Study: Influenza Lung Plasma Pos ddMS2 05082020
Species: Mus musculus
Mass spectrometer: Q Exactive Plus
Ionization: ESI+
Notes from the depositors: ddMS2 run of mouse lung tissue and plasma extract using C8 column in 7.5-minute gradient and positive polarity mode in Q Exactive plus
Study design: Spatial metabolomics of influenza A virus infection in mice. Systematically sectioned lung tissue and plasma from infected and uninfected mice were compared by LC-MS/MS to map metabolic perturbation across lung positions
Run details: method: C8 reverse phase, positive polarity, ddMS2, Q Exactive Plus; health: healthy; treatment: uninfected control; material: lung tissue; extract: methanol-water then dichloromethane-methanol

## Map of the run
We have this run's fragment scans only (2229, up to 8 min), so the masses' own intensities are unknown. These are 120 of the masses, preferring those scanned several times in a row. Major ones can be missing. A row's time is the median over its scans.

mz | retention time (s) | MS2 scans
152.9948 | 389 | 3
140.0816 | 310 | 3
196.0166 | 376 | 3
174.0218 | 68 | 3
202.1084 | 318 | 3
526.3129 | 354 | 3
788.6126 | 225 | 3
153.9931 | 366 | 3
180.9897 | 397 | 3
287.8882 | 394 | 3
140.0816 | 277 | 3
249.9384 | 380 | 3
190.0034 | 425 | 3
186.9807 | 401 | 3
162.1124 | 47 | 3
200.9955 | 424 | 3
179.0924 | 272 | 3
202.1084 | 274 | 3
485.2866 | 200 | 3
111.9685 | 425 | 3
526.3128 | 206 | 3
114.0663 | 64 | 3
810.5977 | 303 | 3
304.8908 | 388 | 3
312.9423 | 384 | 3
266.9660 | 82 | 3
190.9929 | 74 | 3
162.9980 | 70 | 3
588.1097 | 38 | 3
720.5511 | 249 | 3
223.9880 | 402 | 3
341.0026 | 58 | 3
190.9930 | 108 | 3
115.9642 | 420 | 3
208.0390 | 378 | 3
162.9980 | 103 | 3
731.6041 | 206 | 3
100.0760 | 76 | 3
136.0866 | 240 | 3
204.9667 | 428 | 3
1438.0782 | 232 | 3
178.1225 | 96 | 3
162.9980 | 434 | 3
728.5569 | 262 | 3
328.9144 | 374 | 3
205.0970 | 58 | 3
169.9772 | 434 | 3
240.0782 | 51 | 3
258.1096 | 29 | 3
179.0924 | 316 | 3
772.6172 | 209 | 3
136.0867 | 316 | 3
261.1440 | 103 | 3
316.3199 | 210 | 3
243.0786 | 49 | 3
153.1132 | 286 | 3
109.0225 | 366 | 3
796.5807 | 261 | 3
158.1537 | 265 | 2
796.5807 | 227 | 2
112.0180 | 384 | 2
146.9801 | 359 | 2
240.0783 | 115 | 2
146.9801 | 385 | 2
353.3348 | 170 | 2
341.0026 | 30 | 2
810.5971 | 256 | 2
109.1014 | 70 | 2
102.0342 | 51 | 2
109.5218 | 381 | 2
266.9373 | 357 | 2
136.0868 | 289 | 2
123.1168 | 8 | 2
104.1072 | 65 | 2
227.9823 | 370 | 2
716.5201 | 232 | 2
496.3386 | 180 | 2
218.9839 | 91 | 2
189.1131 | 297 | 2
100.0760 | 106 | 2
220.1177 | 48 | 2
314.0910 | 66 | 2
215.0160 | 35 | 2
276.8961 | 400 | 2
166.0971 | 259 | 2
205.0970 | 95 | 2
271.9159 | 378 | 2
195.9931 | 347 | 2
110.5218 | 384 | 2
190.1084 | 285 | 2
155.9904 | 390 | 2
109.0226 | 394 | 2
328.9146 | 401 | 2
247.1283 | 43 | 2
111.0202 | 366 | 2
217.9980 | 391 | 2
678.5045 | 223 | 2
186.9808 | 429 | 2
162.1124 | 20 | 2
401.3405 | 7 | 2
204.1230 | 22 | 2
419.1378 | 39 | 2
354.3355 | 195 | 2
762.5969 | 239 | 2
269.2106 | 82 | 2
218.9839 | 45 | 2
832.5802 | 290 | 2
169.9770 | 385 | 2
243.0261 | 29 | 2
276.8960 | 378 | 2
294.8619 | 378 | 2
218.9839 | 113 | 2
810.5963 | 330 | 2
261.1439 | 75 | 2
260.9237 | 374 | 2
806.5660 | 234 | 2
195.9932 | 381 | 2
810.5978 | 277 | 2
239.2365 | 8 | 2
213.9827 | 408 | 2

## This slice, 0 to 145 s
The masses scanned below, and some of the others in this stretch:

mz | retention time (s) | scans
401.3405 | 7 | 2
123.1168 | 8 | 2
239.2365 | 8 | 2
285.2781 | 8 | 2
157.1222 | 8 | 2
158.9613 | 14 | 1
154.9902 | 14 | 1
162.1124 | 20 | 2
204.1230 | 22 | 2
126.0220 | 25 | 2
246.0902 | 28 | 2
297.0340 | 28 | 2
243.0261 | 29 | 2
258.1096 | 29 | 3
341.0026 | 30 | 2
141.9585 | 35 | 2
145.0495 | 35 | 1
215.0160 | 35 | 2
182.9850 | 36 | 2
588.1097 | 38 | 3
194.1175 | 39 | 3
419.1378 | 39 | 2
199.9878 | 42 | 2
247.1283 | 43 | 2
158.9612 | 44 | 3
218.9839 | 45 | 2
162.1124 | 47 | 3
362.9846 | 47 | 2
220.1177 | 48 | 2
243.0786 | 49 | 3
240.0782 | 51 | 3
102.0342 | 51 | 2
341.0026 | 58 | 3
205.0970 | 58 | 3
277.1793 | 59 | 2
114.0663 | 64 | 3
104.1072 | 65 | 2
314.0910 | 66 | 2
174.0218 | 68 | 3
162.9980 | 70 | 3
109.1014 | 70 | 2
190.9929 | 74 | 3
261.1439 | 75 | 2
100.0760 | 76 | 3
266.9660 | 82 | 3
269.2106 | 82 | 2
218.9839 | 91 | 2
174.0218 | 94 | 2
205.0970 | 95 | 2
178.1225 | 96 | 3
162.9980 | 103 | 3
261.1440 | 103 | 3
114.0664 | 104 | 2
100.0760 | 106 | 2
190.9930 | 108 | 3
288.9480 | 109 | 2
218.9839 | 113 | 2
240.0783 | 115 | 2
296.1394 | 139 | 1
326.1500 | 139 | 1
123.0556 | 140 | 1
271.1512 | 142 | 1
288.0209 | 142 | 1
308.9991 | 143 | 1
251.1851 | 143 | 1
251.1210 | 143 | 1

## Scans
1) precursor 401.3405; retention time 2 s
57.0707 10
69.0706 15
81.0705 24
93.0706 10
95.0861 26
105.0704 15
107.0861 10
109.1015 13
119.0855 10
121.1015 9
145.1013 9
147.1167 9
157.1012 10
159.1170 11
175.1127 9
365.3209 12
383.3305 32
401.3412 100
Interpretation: Mass differences fit 2 H2O to 365.3209. Ion formula C27H45O2+; adduct and structure open. Likely class: Steroids and steroid derivatives.

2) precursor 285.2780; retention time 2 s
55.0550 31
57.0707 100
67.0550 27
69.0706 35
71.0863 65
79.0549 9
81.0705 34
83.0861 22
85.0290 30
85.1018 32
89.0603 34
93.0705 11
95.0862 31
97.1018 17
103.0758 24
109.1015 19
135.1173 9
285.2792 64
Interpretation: [M+H]+ of C18H36O2; a weak lead is stearic acid, CCCCCCCCCCCCCCCCCC(=O)O or something close to it.

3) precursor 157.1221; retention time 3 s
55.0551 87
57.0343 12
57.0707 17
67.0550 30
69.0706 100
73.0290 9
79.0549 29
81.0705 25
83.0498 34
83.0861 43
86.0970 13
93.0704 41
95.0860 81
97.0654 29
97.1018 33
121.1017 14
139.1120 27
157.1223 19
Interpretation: Mass differences fit H2O to 139.1120, 2 H2O to 121.1017, C2H4O2 to 97.1018. Small ions: 95.0860 C7H11+, 83.0861 C6H11+, 83.0498 C5H7O+, 69.0706 C5H9+, 55.0551 C4H7+. No formula scored well. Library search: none.

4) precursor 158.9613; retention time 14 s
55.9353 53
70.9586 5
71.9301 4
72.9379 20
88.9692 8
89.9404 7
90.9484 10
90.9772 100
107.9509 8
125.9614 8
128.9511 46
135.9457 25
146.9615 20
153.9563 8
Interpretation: Reads as salt cluster ion.

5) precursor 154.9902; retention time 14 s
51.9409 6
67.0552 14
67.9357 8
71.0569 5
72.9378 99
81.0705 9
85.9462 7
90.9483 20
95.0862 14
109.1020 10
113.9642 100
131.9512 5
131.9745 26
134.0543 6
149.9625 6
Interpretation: Reads as inorganic or metal-containing ion.

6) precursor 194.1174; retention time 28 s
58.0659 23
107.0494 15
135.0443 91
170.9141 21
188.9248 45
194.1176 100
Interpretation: Mass differences fit C3H9N to 135.0443. [M]+ of C11H16NO2; a weak lead is (4-carboxyphenyl)methyl-trimethylazanium, C[N+](C)(C)Cc1ccc(C(=O)O)cc1 or something close to it. Likely class: Benzene and substituted derivatives.
Candidates for C11H16NO2 [M]+, with the chance of each:
(4-carboxyphenyl)methyl-trimethylazanium, C[N+](C)(C)Cc1ccc(C(=O)O)cc1 (0.46)
(3-carboxyphenyl)methyl-trimethylazanium, C[N+](C)(C)Cc1cccc(C(=O)O)c1 (0.03)
something else (0.51)

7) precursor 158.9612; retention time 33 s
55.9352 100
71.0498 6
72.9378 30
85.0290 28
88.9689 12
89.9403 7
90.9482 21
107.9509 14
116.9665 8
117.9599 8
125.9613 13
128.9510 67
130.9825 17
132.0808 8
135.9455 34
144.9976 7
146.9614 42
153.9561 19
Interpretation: Reads as inorganic or metal-containing ion.

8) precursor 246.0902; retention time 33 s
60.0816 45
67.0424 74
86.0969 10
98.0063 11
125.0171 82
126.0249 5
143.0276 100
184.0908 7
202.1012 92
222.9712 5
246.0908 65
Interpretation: Mass differences fit CO2 to 202.1012. Likely formula C9H16N3O3S ([M]+, ion C9H16N3O3S+). Likely class: Carboxylic acids and derivatives.
Candidates, with the chance of each:
C[N+](C)(C)C(C(=O)[O-])C(O)c1c[nH]c(=S)[nH]1 as [M+H]+ (0.27)
C[N+](C)(C)C(Cc1cnc(SO)[nH]1)C(=O)O as [M]+ (0.21)
something else (0.52)

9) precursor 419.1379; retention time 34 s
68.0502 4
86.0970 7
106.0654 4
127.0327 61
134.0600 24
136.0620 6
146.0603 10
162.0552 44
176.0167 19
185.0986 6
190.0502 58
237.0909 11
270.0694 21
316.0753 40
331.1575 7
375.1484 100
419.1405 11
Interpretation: Small ions: 86.0970 C5H12N+. Candidate ion formulas, none certain: C19H23N4O5S+ 0.21. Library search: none.

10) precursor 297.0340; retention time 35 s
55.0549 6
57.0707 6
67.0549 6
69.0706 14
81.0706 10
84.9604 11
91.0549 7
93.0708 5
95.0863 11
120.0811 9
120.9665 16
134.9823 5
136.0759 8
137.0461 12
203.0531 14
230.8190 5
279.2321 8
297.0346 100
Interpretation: Mass differences fit C6H10O5 to 134.9823. Small ions: 95.0863 C7H11+, 91.0549 C7H7+, 81.0706 C6H9+, 69.0706 C5H9+, 57.0707 C4H9+. Often a marker: 91.0549 (benzyl or tropylium); isomers are possible. No formula scored well. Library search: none.

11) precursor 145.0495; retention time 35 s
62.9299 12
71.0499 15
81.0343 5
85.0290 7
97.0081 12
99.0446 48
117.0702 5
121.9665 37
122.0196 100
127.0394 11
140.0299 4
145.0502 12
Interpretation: Mass differences fit H2O to 127.0394, CH2O2 to 99.0446, C2H2O3 to 71.0499. Ion formula C6H9O4+; adduct and structure open. Some main peaks are unassigned, so the spectrum may be mixed.

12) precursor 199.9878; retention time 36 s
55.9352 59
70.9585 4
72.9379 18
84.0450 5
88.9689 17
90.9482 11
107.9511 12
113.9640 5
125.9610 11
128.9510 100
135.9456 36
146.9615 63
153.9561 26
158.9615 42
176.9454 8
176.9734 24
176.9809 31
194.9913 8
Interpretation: Reads as inorganic or metal-containing ion.

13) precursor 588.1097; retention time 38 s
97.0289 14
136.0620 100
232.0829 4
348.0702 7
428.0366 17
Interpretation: Likely CCOC1OC(COP(=O)(O)OP(=O)(O)OCC2OC(n3cnc4c(N)ncnc43)C(O)C2O)C(O)C1O or a close isomer (C17H27N5O14P2, [M+H]+). Likely class: Purine nucleotides.

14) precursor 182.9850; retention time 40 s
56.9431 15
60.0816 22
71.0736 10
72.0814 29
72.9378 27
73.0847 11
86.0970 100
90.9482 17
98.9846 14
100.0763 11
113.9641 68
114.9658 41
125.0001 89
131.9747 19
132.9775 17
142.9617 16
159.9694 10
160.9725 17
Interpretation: Reads as iron adduct ion (FeC5H7N2O2+). This scan alone may not settle the call.

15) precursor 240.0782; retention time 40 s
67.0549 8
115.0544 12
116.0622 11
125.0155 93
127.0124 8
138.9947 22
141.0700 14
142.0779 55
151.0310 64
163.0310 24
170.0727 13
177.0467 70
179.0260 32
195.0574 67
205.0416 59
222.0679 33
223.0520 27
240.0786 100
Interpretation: Mass differences fit NH3 to 223.0520, H2O to 222.0679, H2O + NH3 to 205.0416, CH3NO to 195.0574. Tentatively Hydroxynorketamine, NC1(c2ccccc2Cl)CCCC(O)C1=O (C12H14ClNO2, [M+H]+). Likely class: Benzene and substituted derivatives.
Candidates for C12H14ClNO2 [M+H]+, with the chance of each:
Hydroxynorketamine, NC1(c2ccccc2Cl)CCCC(O)C1=O (0.70)
2-amino-2-(2-chlorophenyl)-5-hydroxycyclohexan-1-one, NC1(c2ccccc2Cl)CCC(O)CC1=O (0.08)
something else (0.22)

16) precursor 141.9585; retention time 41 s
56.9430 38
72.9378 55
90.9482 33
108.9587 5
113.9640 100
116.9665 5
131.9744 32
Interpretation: Reads as inorganic or metal-containing ion.

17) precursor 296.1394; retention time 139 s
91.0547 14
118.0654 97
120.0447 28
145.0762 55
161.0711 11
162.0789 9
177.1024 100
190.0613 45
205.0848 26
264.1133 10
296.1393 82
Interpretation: Small ions: 145.0762 C9H9N2+, 118.0654 C8H8N+, 91.0547 C7H7+. Candidate ion formulas, none certain: C17H18N3O2+ 0.85. The first would be C17H17N3O2 as [M+H]+. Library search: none.

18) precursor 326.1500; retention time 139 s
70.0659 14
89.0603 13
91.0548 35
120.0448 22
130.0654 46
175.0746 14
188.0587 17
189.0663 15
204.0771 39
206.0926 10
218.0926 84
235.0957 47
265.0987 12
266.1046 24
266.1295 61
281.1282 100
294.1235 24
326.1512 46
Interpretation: Best ion formula, uncertain: C18H20N3O3+. This scan alone may not settle the call.

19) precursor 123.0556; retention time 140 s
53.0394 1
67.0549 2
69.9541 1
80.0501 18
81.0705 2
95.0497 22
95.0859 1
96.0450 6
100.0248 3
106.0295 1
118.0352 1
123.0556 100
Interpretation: Mass differences fit HCN to 96.0450, HNCO to 80.0501. Ion formula C6H7N2O+; adduct and structure open.

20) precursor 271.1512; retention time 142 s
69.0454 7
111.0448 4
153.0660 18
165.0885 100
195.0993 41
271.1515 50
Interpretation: Small ions: 69.0454 C3H5N2+. Candidate ion formulas, none certain: C10H19N6O3+ 0.10. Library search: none.

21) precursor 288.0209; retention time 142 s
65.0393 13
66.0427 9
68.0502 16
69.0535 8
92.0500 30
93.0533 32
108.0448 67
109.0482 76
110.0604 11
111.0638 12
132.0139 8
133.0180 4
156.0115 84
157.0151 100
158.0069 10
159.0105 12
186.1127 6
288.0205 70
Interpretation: Best ion formula, uncertain: C10H11ClN3O3S+. This scan alone may not settle the call.

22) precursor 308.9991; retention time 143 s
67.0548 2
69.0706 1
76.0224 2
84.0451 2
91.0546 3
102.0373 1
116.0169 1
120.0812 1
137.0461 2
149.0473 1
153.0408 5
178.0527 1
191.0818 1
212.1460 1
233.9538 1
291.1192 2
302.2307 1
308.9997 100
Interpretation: Small ions: 91.0546 C7H7+, 84.0451 C4H6NO+, 69.0706 C5H9+, 67.0548 C5H7+. Often a marker: 91.0546 (benzyl or tropylium), 84.0451 (glutamate or glutamine fragment); isomers are possible. No formula scored well. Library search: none.

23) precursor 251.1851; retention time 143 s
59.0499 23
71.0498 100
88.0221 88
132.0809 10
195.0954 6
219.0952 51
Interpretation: Likely formula C12H26O5 ([M+H]+, ion C12H27O5+).

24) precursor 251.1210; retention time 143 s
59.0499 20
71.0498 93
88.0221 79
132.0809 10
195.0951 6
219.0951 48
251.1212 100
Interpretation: Mass differences fit CH4O to 219.0951. Small ions: 132.0809 C9H10N+, 71.0498 C4H7O+, 59.0499 C3H7O+. Candidate ion formulas, none certain: C13H19N2OS+ 0.76. The first would be C13H18N2OS as [M+H]+. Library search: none.

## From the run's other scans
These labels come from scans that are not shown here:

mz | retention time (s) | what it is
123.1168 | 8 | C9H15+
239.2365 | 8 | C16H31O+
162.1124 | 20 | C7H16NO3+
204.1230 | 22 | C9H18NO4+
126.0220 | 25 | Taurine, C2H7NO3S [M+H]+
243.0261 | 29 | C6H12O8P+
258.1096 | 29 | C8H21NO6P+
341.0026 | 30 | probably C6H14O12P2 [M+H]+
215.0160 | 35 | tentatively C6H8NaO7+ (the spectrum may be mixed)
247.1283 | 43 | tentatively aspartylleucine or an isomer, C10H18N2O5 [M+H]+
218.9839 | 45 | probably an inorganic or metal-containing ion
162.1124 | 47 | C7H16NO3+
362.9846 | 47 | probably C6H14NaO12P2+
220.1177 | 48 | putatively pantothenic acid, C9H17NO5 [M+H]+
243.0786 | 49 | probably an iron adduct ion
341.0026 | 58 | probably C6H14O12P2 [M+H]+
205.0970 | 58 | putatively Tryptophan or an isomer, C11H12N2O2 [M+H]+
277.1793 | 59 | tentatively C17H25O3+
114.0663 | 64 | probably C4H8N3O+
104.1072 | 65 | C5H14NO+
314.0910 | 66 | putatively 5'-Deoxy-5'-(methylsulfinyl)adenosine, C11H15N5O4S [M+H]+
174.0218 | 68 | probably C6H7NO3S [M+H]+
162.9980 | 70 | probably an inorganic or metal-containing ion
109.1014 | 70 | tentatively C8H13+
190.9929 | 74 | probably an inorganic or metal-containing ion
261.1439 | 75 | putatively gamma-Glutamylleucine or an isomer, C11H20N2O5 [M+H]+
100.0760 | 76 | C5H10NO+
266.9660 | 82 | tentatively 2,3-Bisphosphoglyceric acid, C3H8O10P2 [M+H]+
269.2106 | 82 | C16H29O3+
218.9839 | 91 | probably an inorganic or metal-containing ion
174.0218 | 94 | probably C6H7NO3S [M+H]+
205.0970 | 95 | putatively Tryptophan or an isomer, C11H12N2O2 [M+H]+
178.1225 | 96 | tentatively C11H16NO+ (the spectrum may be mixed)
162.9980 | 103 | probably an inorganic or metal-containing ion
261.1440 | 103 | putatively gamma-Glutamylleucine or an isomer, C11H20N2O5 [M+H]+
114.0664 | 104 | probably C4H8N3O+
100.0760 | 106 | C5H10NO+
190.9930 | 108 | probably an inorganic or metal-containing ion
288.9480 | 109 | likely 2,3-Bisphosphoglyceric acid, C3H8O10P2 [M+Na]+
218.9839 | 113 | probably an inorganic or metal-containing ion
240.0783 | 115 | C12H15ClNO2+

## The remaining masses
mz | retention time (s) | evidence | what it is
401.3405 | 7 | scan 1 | C27H45O2+
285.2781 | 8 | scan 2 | tentatively stearic acid or an isomer, C18H36O2 [M+H]+
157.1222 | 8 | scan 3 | unlabelled
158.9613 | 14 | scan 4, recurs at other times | probably a salt cluster ion (perhaps background, or a peak's tail)
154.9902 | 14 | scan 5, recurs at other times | probably an inorganic or metal-containing ion (perhaps background, or a peak's tail)
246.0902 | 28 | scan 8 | probably C9H16N3O3S [M]+
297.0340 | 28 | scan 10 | unlabelled
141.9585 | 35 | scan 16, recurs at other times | probably an inorganic or metal-containing ion (perhaps background, or a peak's tail)
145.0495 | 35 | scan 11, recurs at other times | probably C6H9O4+ (the spectrum may be mixed) (perhaps background, or a peak's tail)
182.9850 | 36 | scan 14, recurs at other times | probably an iron adduct ion (perhaps background, or a peak's tail)
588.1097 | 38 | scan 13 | likely CCOC1OC(COP(=O)(O)OP(=O)(O)OCC2OC(n3cnc4c(N)ncnc43)C(O)C2O)C(O)C1O or an isomer, C17H27N5O14P2 [M+H]+
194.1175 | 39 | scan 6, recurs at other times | tentatively (4-carboxyphenyl)methyl-trimethylazanium or an isomer, C11H16NO2 [M]+, usually a lab contaminant (perhaps background, or a peak's tail)
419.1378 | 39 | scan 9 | unlabelled
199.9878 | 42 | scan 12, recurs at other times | probably an inorganic or metal-containing ion (perhaps background, or a peak's tail)
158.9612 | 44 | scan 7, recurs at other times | probably an inorganic or metal-containing ion (perhaps background, or a peak's tail)
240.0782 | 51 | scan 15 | tentatively Hydroxynorketamine, C12H14ClNO2 [M+H]+
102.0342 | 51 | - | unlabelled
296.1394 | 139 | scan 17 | unlabelled
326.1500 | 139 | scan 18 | tentatively C18H20N3O3+
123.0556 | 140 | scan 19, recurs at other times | probably C6H7N2O+ (perhaps background, or a peak's tail)
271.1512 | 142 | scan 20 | unlabelled
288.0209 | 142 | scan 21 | tentatively C10H11ClN3O3S+
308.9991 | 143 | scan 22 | unlabelled
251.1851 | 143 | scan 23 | probably C12H26O5 [M+H]+
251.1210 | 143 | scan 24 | unlabelled